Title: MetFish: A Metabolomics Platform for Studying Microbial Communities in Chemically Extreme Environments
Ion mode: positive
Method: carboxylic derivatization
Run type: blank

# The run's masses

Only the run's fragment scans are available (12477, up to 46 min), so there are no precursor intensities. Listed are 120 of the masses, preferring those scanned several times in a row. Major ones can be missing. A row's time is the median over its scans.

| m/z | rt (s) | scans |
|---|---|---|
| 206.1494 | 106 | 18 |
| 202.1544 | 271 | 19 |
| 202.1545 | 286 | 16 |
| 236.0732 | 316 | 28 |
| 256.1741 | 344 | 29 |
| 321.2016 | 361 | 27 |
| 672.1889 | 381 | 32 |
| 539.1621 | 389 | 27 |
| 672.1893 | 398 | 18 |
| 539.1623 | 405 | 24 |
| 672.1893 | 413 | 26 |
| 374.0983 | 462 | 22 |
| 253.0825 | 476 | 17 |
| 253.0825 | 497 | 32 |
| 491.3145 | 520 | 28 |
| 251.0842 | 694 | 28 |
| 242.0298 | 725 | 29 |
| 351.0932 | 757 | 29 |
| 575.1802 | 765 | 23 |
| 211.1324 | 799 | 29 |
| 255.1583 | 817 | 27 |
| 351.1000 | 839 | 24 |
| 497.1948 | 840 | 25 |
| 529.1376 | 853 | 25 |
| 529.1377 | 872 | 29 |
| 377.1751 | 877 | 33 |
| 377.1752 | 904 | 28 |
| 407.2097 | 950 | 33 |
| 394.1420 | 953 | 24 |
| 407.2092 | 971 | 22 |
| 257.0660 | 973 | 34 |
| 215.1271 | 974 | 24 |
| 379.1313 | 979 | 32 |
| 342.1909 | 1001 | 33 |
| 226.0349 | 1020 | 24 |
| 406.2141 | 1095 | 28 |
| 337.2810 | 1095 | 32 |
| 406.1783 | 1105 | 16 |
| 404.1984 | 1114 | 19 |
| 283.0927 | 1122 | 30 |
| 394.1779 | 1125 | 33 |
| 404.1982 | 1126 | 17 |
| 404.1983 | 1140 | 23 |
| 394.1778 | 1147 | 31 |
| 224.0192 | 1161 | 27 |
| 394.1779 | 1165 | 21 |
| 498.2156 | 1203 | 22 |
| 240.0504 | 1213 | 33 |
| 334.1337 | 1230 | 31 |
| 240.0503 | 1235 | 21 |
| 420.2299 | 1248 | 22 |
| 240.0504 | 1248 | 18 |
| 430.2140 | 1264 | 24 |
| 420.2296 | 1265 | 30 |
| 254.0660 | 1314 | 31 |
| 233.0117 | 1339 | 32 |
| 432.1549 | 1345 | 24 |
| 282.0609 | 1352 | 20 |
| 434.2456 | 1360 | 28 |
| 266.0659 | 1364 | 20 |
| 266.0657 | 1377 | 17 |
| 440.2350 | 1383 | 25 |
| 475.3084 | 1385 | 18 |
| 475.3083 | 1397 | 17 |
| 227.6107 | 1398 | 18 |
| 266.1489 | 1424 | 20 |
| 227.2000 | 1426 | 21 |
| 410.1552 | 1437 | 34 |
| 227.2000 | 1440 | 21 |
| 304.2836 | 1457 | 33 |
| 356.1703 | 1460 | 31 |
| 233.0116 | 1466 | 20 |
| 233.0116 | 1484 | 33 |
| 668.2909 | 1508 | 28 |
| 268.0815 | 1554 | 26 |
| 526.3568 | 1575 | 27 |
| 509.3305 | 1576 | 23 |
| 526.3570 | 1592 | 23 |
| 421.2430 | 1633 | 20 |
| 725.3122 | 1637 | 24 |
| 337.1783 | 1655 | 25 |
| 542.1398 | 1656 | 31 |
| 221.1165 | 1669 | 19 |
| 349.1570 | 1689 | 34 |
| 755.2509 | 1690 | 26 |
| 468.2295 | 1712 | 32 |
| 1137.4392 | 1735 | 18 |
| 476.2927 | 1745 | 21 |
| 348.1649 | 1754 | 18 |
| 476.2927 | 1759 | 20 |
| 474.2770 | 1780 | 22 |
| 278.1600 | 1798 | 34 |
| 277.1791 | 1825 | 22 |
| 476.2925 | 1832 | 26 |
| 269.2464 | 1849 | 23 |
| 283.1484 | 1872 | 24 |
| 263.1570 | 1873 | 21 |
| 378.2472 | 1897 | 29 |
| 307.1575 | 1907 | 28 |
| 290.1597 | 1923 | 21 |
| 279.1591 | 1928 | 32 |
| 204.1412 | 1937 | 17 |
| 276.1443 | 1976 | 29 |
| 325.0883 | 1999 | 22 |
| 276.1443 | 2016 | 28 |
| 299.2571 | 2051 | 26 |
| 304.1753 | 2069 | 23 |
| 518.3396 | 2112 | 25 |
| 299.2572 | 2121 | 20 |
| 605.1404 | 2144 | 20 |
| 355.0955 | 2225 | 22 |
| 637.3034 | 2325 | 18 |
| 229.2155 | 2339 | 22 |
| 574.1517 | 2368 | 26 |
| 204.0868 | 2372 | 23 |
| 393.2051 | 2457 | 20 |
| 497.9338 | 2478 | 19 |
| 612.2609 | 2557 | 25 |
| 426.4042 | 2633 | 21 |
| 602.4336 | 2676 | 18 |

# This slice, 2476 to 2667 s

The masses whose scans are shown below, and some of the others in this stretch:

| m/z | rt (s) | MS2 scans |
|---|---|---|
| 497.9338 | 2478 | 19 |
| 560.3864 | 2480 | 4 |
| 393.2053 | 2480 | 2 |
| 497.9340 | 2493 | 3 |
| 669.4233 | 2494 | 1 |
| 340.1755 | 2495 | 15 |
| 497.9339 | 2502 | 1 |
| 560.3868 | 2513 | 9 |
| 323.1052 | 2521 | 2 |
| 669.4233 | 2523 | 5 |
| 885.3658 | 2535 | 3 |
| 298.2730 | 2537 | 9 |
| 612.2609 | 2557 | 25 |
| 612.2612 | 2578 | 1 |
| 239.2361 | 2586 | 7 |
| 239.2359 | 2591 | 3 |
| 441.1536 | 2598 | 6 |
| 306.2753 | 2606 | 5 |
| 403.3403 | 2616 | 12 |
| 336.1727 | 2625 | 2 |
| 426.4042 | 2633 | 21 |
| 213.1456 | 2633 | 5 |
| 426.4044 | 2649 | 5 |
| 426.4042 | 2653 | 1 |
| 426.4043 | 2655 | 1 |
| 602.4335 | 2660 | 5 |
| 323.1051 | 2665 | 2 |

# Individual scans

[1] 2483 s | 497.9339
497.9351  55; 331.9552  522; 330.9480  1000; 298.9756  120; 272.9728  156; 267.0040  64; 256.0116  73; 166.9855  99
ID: Likely inorganic or metal-containing ion. Estimated probability 0.80.

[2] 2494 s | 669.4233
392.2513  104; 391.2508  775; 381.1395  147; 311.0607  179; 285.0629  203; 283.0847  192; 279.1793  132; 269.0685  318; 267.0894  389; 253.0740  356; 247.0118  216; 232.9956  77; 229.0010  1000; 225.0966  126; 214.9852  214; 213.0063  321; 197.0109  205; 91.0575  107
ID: Ranked ion formulas (unconfirmed): C33H65O11S+, score 0.09.

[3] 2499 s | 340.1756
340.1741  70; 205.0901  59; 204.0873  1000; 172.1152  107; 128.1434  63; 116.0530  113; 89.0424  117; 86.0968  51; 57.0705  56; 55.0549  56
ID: Ranked ion formulas (unconfirmed): C18H30NOS2+, score 0.77; C17H26NO6+, score 0.08. If right, neutral C18H29NOS2, [M+H]+. Under C18H30NOS2+: assigned ions: 204.0873 C9H18NS2+, 172.1152 C9H18NS+, 128.1434 C8H18N+, 116.0530 C5H10NS+, 89.0424 C4H9S+, 86.0968 C5H12N+, 57.0705 C4H9+, 55.0549 C4H7+.

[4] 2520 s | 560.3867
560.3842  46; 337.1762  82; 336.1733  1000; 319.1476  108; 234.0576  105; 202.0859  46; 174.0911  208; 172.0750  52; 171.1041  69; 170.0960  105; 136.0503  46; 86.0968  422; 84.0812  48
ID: Likely formula C32H53N3O3S ([M+H]+, ion C32H54N3O3S+). Estimated probability 0.78. Likely class: Naphthalenes.
Assigned peaks:
  560.3842 precursor
  336.1733 C17H26N3O2S+
  319.1476 C17H23N2O2S+
  234.0576 C12H12NO2S+
  202.0859 C12H12NO2+
  174.0911 C11H12NO+
  172.0750 C11H10NO+
  170.0960 C12H12N+
  136.0503 C6H6N3O+
  86.0968 C5H12N+
  84.0812 C5H10N+

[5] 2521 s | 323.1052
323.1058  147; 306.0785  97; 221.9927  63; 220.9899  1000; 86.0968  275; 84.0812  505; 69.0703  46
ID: Likely formula C15H18N2O4S ([M+H]+, ion C15H19N2O4S+). Estimated probability 0.70.
Assigned peaks:
  323.1058 precursor
  306.0785 C15H16NO4S+
  86.0968 C5H12N+
  84.0812 C5H10N+
  69.0703 C5H9+

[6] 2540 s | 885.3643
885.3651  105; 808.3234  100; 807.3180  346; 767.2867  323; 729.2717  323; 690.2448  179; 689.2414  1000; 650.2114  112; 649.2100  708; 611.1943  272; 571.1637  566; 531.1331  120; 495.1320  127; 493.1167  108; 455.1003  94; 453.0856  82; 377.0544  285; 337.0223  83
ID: [M+H]+ of C53H58O8P2; best candidate, uncertain: CC(C)(c1ccccc1)c1ccc(OP2(=O)OCC3(CO2)COP(=O)(Oc2ccc(C(C)(C)c4ccccc4)cc2C(C)(C)c2ccccc2)OC3)c(C(C)(C)c2ccccc2)c1. This scan alone may not settle the call. Estimated probability 0.52.
Ranked candidates for C53H58O8P2 [M+H]+:
  0.52 CC(C)(c1ccccc1)c1ccc(OP2(=O)OCC3(CO2)COP(=O)(Oc2ccc(C(C)(C)c4ccccc4)cc2C(C)(C)c2ccccc2)OC3)c(C(C)(C)c2ccccc2)c1
  0.48 something else
Assigned peaks:
  885.3651 precursor
  807.3180 C47H53O8P2+
  767.2867 C44H49O8P2+
  729.2717 C41H47O8P2+
  611.1943 C32H37O8P2+
  495.1320 C23H29O8P2+
  493.1167 C23H27O8P2+
  455.1003 C20H25O8P2+
  453.0856 C20H23O8P2+
  377.0544 C14H19O8P2+
  337.0223 C11H15O8P2+

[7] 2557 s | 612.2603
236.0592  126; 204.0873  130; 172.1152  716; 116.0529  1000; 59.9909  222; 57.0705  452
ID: By mass alone: 57.0705 C4H9+. Ranked ion formulas (unconfirmed): C33H42NO8S+, score 0.16.

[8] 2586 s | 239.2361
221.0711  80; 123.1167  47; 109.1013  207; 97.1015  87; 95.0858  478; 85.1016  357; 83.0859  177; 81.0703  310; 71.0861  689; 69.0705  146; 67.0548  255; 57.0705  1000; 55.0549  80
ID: Composition C16H31O+; not identified further. Estimated probability 1.00. Likely class: Fatty Acyls.
Assigned peaks:
  123.1167 C9H15+
  109.1013 C8H13+
  97.1015 C7H13+
  95.0858 C7H11+
  85.1016 C6H13+
  83.0859 C6H11+
  81.0703 C6H9+
  71.0861 C5H11+
  69.0705 C5H9+
  67.0548 C5H7+
  57.0705 C4H9+
  55.0549 C4H7+

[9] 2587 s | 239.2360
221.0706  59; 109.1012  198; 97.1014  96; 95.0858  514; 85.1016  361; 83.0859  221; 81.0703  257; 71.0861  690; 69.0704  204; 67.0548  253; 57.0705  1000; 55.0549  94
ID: Composition C16H31O+; not identified further. Estimated probability 1.00. Likely class: Fatty Acyls.
Assigned peaks:
  109.1012 C8H13+
  97.1014 C7H13+
  95.0858 C7H11+
  85.1016 C6H13+
  83.0859 C6H11+
  81.0703 C6H9+
  71.0861 C5H11+
  69.0704 C5H9+
  67.0548 C5H7+
  57.0705 C4H9+
  55.0549 C4H7+

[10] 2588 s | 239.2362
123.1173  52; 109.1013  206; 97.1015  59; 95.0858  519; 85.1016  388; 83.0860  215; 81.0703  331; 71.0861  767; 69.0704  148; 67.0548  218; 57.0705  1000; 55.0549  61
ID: Composition C16H31O+; not identified further. Estimated probability 1.00. Likely class: Fatty Acyls.
Assigned peaks:
  123.1173 C9H15+
  109.1013 C8H13+
  97.1015 C7H13+
  95.0858 C7H11+
  85.1016 C6H13+
  83.0860 C6H11+
  81.0703 C6H9+
  71.0861 C5H11+
  69.0704 C5H9+
  67.0548 C5H7+
  57.0705 C4H9+
  55.0549 C4H7+

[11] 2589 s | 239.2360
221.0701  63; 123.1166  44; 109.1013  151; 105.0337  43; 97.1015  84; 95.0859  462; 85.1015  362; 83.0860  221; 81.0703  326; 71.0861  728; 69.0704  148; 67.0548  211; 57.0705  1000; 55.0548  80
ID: Composition C16H31O+; not identified further. Estimated probability 1.00. Likely class: Fatty Acyls.
Assigned peaks:
  123.1166 C9H15+
  109.1013 C8H13+
  97.1015 C7H13+
  95.0859 C7H11+
  85.1015 C6H13+
  83.0860 C6H11+
  81.0703 C6H9+
  71.0861 C5H11+
  69.0704 C5H9+
  67.0548 C5H7+
  57.0705 C4H9+
  55.0548 C4H7+

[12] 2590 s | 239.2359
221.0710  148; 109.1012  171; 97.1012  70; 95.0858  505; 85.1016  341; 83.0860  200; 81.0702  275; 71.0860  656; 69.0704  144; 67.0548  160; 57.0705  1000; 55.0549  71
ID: Composition C16H31O+; not identified further. Estimated probability 1.00. Likely class: Fatty Acyls.
Assigned peaks:
  109.1012 C8H13+
  97.1012 C7H13+
  95.0858 C7H11+
  85.1016 C6H13+
  83.0860 C6H11+
  81.0702 C6H9+
  71.0860 C5H11+
  69.0704 C5H9+
  67.0548 C5H7+
  57.0705 C4H9+
  55.0549 C4H7+

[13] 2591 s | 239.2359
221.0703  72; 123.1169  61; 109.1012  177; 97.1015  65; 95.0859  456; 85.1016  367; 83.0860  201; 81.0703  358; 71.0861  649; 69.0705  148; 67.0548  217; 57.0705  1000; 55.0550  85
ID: Composition C16H31O+; not identified further. Estimated probability 1.00. Likely class: Fatty Acyls.
Assigned peaks:
  123.1169 C9H15+
  109.1012 C8H13+
  97.1015 C7H13+
  95.0859 C7H11+
  85.1016 C6H13+
  83.0860 C6H11+
  81.0703 C6H9+
  71.0861 C5H11+
  69.0705 C5H9+
  67.0548 C5H7+
  57.0705 C4H9+
  55.0550 C4H7+

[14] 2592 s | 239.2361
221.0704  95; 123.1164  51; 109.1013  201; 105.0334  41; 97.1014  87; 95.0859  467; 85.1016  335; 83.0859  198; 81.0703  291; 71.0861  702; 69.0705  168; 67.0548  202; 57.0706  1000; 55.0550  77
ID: Composition C16H31O+; not identified further. Estimated probability 1.00. Likely class: Fatty Acyls.
Assigned peaks:
  123.1164 C9H15+
  109.1013 C8H13+
  97.1014 C7H13+
  95.0859 C7H11+
  85.1016 C6H13+
  83.0859 C6H11+
  81.0703 C6H9+
  71.0861 C5H11+
  69.0705 C5H9+
  67.0548 C5H7+
  57.0706 C4H9+
  55.0550 C4H7+

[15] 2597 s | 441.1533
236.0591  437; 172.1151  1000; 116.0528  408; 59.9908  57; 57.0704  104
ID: By mass alone: 57.0704 C4H9+.

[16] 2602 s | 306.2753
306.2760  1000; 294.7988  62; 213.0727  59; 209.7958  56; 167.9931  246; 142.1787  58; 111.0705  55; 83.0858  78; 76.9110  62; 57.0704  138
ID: By mass alone: 83.0858 C6H11+, 57.0704 C4H9+.

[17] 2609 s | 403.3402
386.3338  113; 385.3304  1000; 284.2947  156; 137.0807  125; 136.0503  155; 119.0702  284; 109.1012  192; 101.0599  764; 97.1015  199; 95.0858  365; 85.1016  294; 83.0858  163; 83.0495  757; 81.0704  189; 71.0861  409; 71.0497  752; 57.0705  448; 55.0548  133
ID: Likely formula C23H46O5 ([M+H]+, ion C23H47O5+). Estimated probability 0.99. Likely class: Fatty Acyls.
Assigned peaks:
  385.3304 C23H45O4+
  137.0807 C5H13O4+
  119.0702 C5H11O3+
  109.1012 C8H13+
  101.0599 C5H9O2+
  97.1015 C7H13+
  95.0858 C7H11+
  85.1016 C6H13+
  83.0858 C6H11+
  83.0495 C5H7O+
  81.0704 C6H9+
  71.0861 C5H11+
  71.0497 C4H7O+
  57.0705 C4H9+
  55.0548 C4H7+

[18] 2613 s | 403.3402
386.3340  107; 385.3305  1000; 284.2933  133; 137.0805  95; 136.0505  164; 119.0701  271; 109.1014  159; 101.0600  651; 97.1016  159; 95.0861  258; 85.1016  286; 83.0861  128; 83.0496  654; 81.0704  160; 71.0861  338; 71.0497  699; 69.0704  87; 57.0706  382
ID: Likely formula C23H46O5 ([M+H]+, ion C23H47O5+). Estimated probability 0.99. Likely class: Fatty Acyls.
Assigned peaks:
  385.3305 C23H45O4+
  137.0805 C5H13O4+
  119.0701 C5H11O3+
  109.1014 C8H13+
  101.0600 C5H9O2+
  97.1016 C7H13+
  95.0861 C7H11+
  85.1016 C6H13+
  83.0861 C6H11+
  83.0496 C5H7O+
  81.0704 C6H9+
  71.0861 C5H11+
  71.0497 C4H7O+
  69.0704 C5H9+
  57.0706 C4H9+

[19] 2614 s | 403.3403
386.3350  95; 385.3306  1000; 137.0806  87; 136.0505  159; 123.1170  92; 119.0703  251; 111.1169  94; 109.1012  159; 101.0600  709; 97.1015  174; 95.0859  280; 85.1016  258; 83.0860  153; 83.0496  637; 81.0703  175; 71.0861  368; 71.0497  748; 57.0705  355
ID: Likely formula C23H46O5 ([M+H]+, ion C23H47O5+). Estimated probability 0.99. Likely class: Fatty Acyls.
Assigned peaks:
  385.3306 C23H45O4+
  137.0806 C5H13O4+
  123.1170 C9H15+
  119.0703 C5H11O3+
  111.1169 C8H15+
  109.1012 C8H13+
  101.0600 C5H9O2+
  97.1015 C7H13+
  95.0859 C7H11+
  85.1016 C6H13+
  83.0860 C6H11+
  83.0496 C5H7O+
  81.0703 C6H9+
  71.0861 C5H11+
  71.0497 C4H7O+
  57.0705 C4H9+

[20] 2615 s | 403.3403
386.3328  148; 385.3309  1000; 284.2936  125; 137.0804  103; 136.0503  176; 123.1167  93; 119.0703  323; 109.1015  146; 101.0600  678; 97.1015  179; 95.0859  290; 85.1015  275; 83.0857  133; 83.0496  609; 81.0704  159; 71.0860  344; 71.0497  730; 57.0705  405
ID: Likely formula C23H46O5 ([M+H]+, ion C23H47O5+). Estimated probability 0.99. Likely class: Fatty Acyls.
Assigned peaks:
  385.3309 C23H45O4+
  137.0804 C5H13O4+
  123.1167 C9H15+
  119.0703 C5H11O3+
  109.1015 C8H13+
  101.0600 C5H9O2+
  97.1015 C7H13+
  95.0859 C7H11+
  85.1015 C6H13+
  83.0857 C6H11+
  83.0496 C5H7O+
  81.0704 C6H9+
  71.0860 C5H11+
  71.0497 C4H7O+
  57.0705 C4H9+

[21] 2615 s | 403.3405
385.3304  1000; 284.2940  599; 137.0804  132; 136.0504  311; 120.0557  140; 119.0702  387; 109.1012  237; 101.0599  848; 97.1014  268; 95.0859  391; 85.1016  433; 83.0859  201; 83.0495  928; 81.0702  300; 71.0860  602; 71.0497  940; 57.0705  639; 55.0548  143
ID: Likely formula C23H46O5 ([M+H]+, ion C23H47O5+). Estimated probability 0.99. Likely class: Fatty Acyls.
Assigned peaks:
  385.3304 C23H45O4+
  137.0804 C5H13O4+
  119.0702 C5H11O3+
  109.1012 C8H13+
  101.0599 C5H9O2+
  97.1014 C7H13+
  95.0859 C7H11+
  85.1016 C6H13+
  83.0859 C6H11+
  83.0495 C5H7O+
  81.0702 C6H9+
  71.0860 C5H11+
  71.0497 C4H7O+
  57.0705 C4H9+
  55.0548 C4H7+

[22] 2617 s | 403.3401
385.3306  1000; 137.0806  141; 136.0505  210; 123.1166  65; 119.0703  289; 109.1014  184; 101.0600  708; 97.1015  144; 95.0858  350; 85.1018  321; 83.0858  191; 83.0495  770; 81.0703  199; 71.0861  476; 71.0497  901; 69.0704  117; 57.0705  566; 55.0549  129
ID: Likely formula C23H46O5 ([M+H]+, ion C23H47O5+). Estimated probability 0.99. Likely class: Fatty Acyls.
Assigned peaks:
  385.3306 C23H45O4+
  137.0806 C5H13O4+
  123.1166 C9H15+
  119.0703 C5H11O3+
  109.1014 C8H13+
  101.0600 C5H9O2+
  97.1015 C7H13+
  95.0858 C7H11+
  85.1018 C6H13+
  83.0858 C6H11+
  83.0495 C5H7O+
  81.0703 C6H9+
  71.0861 C5H11+
  71.0497 C4H7O+
  69.0704 C5H9+
  57.0705 C4H9+
  55.0549 C4H7+

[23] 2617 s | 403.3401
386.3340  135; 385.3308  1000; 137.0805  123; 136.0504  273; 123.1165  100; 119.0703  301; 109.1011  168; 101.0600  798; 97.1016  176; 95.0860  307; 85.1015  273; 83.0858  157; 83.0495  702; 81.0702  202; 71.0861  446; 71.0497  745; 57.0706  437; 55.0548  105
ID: Likely formula C23H46O5 ([M+H]+, ion C23H47O5+). Estimated probability 0.99. Likely class: Fatty Acyls.
Assigned peaks:
  385.3308 C23H45O4+
  137.0805 C5H13O4+
  123.1165 C9H15+
  119.0703 C5H11O3+
  109.1011 C8H13+
  101.0600 C5H9O2+
  97.1016 C7H13+
  95.0860 C7H11+
  85.1015 C6H13+
  83.0858 C6H11+
  83.0495 C5H7O+
  81.0702 C6H9+
  71.0861 C5H11+
  71.0497 C4H7O+
  57.0706 C4H9+
  55.0548 C4H7+

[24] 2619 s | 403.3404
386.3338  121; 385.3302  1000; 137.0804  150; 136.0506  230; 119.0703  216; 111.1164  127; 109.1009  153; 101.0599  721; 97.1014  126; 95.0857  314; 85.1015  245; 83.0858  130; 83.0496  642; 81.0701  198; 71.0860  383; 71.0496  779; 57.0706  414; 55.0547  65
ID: Likely formula C23H46O5 ([M+H]+, ion C23H47O5+). Estimated probability 0.99. Likely class: Fatty Acyls.
Assigned peaks:
  385.3302 C23H45O4+
  137.0804 C5H13O4+
  119.0703 C5H11O3+
  111.1164 C8H15+
  109.1009 C8H13+
  101.0599 C5H9O2+
  97.1014 C7H13+
  95.0857 C7H11+
  85.1015 C6H13+
  83.0858 C6H11+
  83.0496 C5H7O+
  81.0701 C6H9+
  71.0860 C5H11+
  71.0496 C4H7O+
  57.0706 C4H9+
  55.0547 C4H7+

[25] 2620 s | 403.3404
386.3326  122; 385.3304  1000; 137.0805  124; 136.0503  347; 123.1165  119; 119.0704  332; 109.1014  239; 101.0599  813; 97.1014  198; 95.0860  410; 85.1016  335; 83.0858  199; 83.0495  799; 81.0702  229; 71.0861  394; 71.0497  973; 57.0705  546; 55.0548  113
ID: Likely formula C23H46O5 ([M+H]+, ion C23H47O5+). Estimated probability 0.99. Likely class: Fatty Acyls.
Assigned peaks:
  385.3304 C23H45O4+
  137.0805 C5H13O4+
  123.1165 C9H15+
  119.0704 C5H11O3+
  109.1014 C8H13+
  101.0599 C5H9O2+
  97.1014 C7H13+
  95.0860 C7H11+
  85.1016 C6H13+
  83.0858 C6H11+
  83.0495 C5H7O+
  81.0702 C6H9+
  71.0861 C5H11+
  71.0497 C4H7O+
  57.0705 C4H9+
  55.0548 C4H7+

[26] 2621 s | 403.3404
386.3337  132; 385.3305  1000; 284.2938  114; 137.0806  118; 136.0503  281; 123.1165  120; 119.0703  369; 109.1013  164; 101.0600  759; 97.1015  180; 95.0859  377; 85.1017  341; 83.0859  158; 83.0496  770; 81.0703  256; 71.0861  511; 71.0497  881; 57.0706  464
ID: Likely formula C23H46O5 ([M+H]+, ion C23H47O5+). Estimated probability 0.99. Likely class: Fatty Acyls.
Assigned peaks:
  385.3305 C23H45O4+
  137.0806 C5H13O4+
  123.1165 C9H15+
  119.0703 C5H11O3+
  109.1013 C8H13+
  101.0600 C5H9O2+
  97.1015 C7H13+
  95.0859 C7H11+
  85.1017 C6H13+
  83.0859 C6H11+
  83.0496 C5H7O+
  81.0703 C6H9+
  71.0861 C5H11+
  71.0497 C4H7O+
  57.0706 C4H9+

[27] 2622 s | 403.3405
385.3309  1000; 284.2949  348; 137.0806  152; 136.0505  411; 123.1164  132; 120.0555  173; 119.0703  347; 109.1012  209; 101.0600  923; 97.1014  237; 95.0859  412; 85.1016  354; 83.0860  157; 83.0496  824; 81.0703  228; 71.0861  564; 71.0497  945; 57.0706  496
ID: Likely formula C23H46O5 ([M+H]+, ion C23H47O5+). Estimated probability 0.99. Likely class: Fatty Acyls.
Assigned peaks:
  385.3309 C23H45O4+
  137.0806 C5H13O4+
  123.1164 C9H15+
  119.0703 C5H11O3+
  109.1012 C8H13+
  101.0600 C5H9O2+
  97.1014 C7H13+
  95.0859 C7H11+
  85.1016 C6H13+
  83.0860 C6H11+
  83.0496 C5H7O+
  81.0703 C6H9+
  71.0861 C5H11+
  71.0497 C4H7O+
  57.0706 C4H9+

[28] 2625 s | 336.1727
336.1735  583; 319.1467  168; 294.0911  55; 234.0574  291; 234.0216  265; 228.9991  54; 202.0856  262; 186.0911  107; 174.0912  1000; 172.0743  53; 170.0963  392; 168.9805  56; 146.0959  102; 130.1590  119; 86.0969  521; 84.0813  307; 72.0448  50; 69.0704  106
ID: [M+H]+ of C17H25N3O2S: Dansylcadaverine, CN(C)c1cccc2c(S(=O)(=O)NCCCCCN)cccc12, or an isomer much like it. Estimated probability 0.99.
Ranked candidates for C17H25N3O2S [M+H]+:
  0.34 Dansylcadaverine, CN(C)c1cccc2c(S(=O)(=O)NCCCCCN)cccc12
  0.66 something else
Assigned peaks:
  336.1735 precursor
  319.1467 C17H23N2O2S+
  234.0574 C12H12NO2S+
  202.0856 C12H12NO2+
  186.0911 C12H12NO+
  174.0912 C11H12NO+
  170.0963 C12H12N+
  146.0959 C10H12N+
  130.1590 C8H20N+
  86.0969 C5H12N+
  84.0813 C5H10N+
  72.0448 C3H6NO+
  69.0704 C5H9+

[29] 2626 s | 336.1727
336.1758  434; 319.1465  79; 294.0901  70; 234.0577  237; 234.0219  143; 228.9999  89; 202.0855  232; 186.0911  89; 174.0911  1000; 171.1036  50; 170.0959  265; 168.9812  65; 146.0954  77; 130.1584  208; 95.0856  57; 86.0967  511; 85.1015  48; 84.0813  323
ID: [M+H]+ of C17H25N3O2S: Dansylcadaverine, CN(C)c1cccc2c(S(=O)(=O)NCCCCCN)cccc12, or an isomer much like it. Estimated probability 0.99.
Ranked candidates for C17H25N3O2S [M+H]+:
  0.34 Dansylcadaverine, CN(C)c1cccc2c(S(=O)(=O)NCCCCCN)cccc12
  0.66 something else
Assigned peaks:
  336.1758 precursor
  319.1465 C17H23N2O2S+
  234.0577 C12H12NO2S+
  202.0855 C12H12NO2+
  186.0911 C12H12NO+
  174.0911 C11H12NO+
  170.0959 C12H12N+
  146.0954 C10H12N+
  130.1584 C8H20N+
  95.0856 C7H11+
  86.0967 C5H12N+
  85.1015 C6H13+
  84.0813 C5H10N+

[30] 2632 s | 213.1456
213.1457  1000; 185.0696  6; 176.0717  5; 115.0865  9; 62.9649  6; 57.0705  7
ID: Tentative composition C10H22NaO3+. Another ion of the same compound would help confirm this.

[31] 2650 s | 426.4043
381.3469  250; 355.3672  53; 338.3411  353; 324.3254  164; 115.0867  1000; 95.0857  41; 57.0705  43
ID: Losses from the precursor: C2H7N to 381.3469. By mass alone: 115.0867 C5H11N2O+. Ranked ion formulas (unconfirmed): C25H52N3O2+, score 0.25.

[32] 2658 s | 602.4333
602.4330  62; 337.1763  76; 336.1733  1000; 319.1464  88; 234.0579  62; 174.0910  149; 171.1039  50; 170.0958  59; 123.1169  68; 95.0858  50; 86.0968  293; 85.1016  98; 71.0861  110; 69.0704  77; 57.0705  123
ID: Likely formula C35H59N3O3S ([M+H]+, ion C35H60N3O3S+). Estimated probability 0.89. Likely class: Naphthalenes.
Ranked candidates for C35H59N3O3S [M+H]+:
  0.21 CCCCCCCCCCCCCCCCCC(=O)NCCCCCNS(=O)(=O)c1cccc2c(N(C)C)cccc12 (in silico)
  0.79 something else
Assigned peaks:
  602.4330 precursor
  336.1733 C17H26N3O2S+
  234.0579 C12H12NO2S+
  174.0910 C11H12NO+
  170.0958 C12H12N+
  123.1169 C9H15+
  95.0858 C7H11+
  86.0968 C5H12N+
  85.1016 C6H13+
  71.0861 C5H11+
  69.0704 C5H9+
  57.0705 C4H9+

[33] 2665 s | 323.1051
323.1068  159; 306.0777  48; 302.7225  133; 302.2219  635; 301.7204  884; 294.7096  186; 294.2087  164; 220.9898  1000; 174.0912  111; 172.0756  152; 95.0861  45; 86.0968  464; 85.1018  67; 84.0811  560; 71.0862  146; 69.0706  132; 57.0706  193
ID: By mass alone: 86.0968 C5H12N+, 85.1018 C6H13+, 84.0811 C5H10N+, 71.0862 C5H11+.

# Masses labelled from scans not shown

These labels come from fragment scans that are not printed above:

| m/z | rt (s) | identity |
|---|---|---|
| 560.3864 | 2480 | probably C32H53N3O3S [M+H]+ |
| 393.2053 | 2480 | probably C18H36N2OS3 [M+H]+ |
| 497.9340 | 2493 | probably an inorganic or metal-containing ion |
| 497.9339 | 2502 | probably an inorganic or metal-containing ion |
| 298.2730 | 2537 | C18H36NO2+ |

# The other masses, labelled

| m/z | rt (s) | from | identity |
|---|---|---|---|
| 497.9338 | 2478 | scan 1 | probably an inorganic or metal-containing ion |
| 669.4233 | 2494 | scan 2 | unknown |
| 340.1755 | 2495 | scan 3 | unknown |
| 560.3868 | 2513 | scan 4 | probably C32H53N3O3S [M+H]+ |
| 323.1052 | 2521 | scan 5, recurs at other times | probably C15H18N2O4S [M+H]+ (perhaps background, or a peak's tail) |
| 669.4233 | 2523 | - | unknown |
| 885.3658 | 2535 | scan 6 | tentatively CC(C)(c1ccccc1)c1ccc(OP2(=O)OCC3(CO2)COP(=O)(Oc2ccc(C(C)(C)c4ccccc4)cc2C(C)(C)c2ccccc2)OC3)c(C(C)(C)c2ccccc2)c1, C53H58O8P2 [M+H]+, usually a lab contaminant |
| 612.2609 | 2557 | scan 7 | unknown |
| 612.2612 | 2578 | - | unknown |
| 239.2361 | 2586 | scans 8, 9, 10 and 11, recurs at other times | C16H31O+ (perhaps background, or a peak's tail) |
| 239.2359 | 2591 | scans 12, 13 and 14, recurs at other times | C16H31O+ (perhaps background, or a peak's tail) |
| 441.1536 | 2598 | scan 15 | unknown |
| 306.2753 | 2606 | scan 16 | unknown |
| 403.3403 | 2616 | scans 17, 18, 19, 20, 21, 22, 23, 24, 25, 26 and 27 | probably C23H46O5 [M+H]+ |
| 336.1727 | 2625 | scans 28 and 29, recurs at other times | Dansylcadaverine or an isomer, C17H25N3O2S [M+H]+ (perhaps background, or a peak's tail) |
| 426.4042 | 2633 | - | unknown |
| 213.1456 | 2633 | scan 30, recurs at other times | tentatively C10H22NaO3+ (perhaps background, or a peak's tail) |
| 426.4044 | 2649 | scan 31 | unknown |
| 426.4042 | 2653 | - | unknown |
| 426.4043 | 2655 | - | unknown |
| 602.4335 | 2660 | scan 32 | probably C35H59N3O3S [M+H]+ |
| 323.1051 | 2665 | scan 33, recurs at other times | unknown (perhaps background, or a peak's tail) |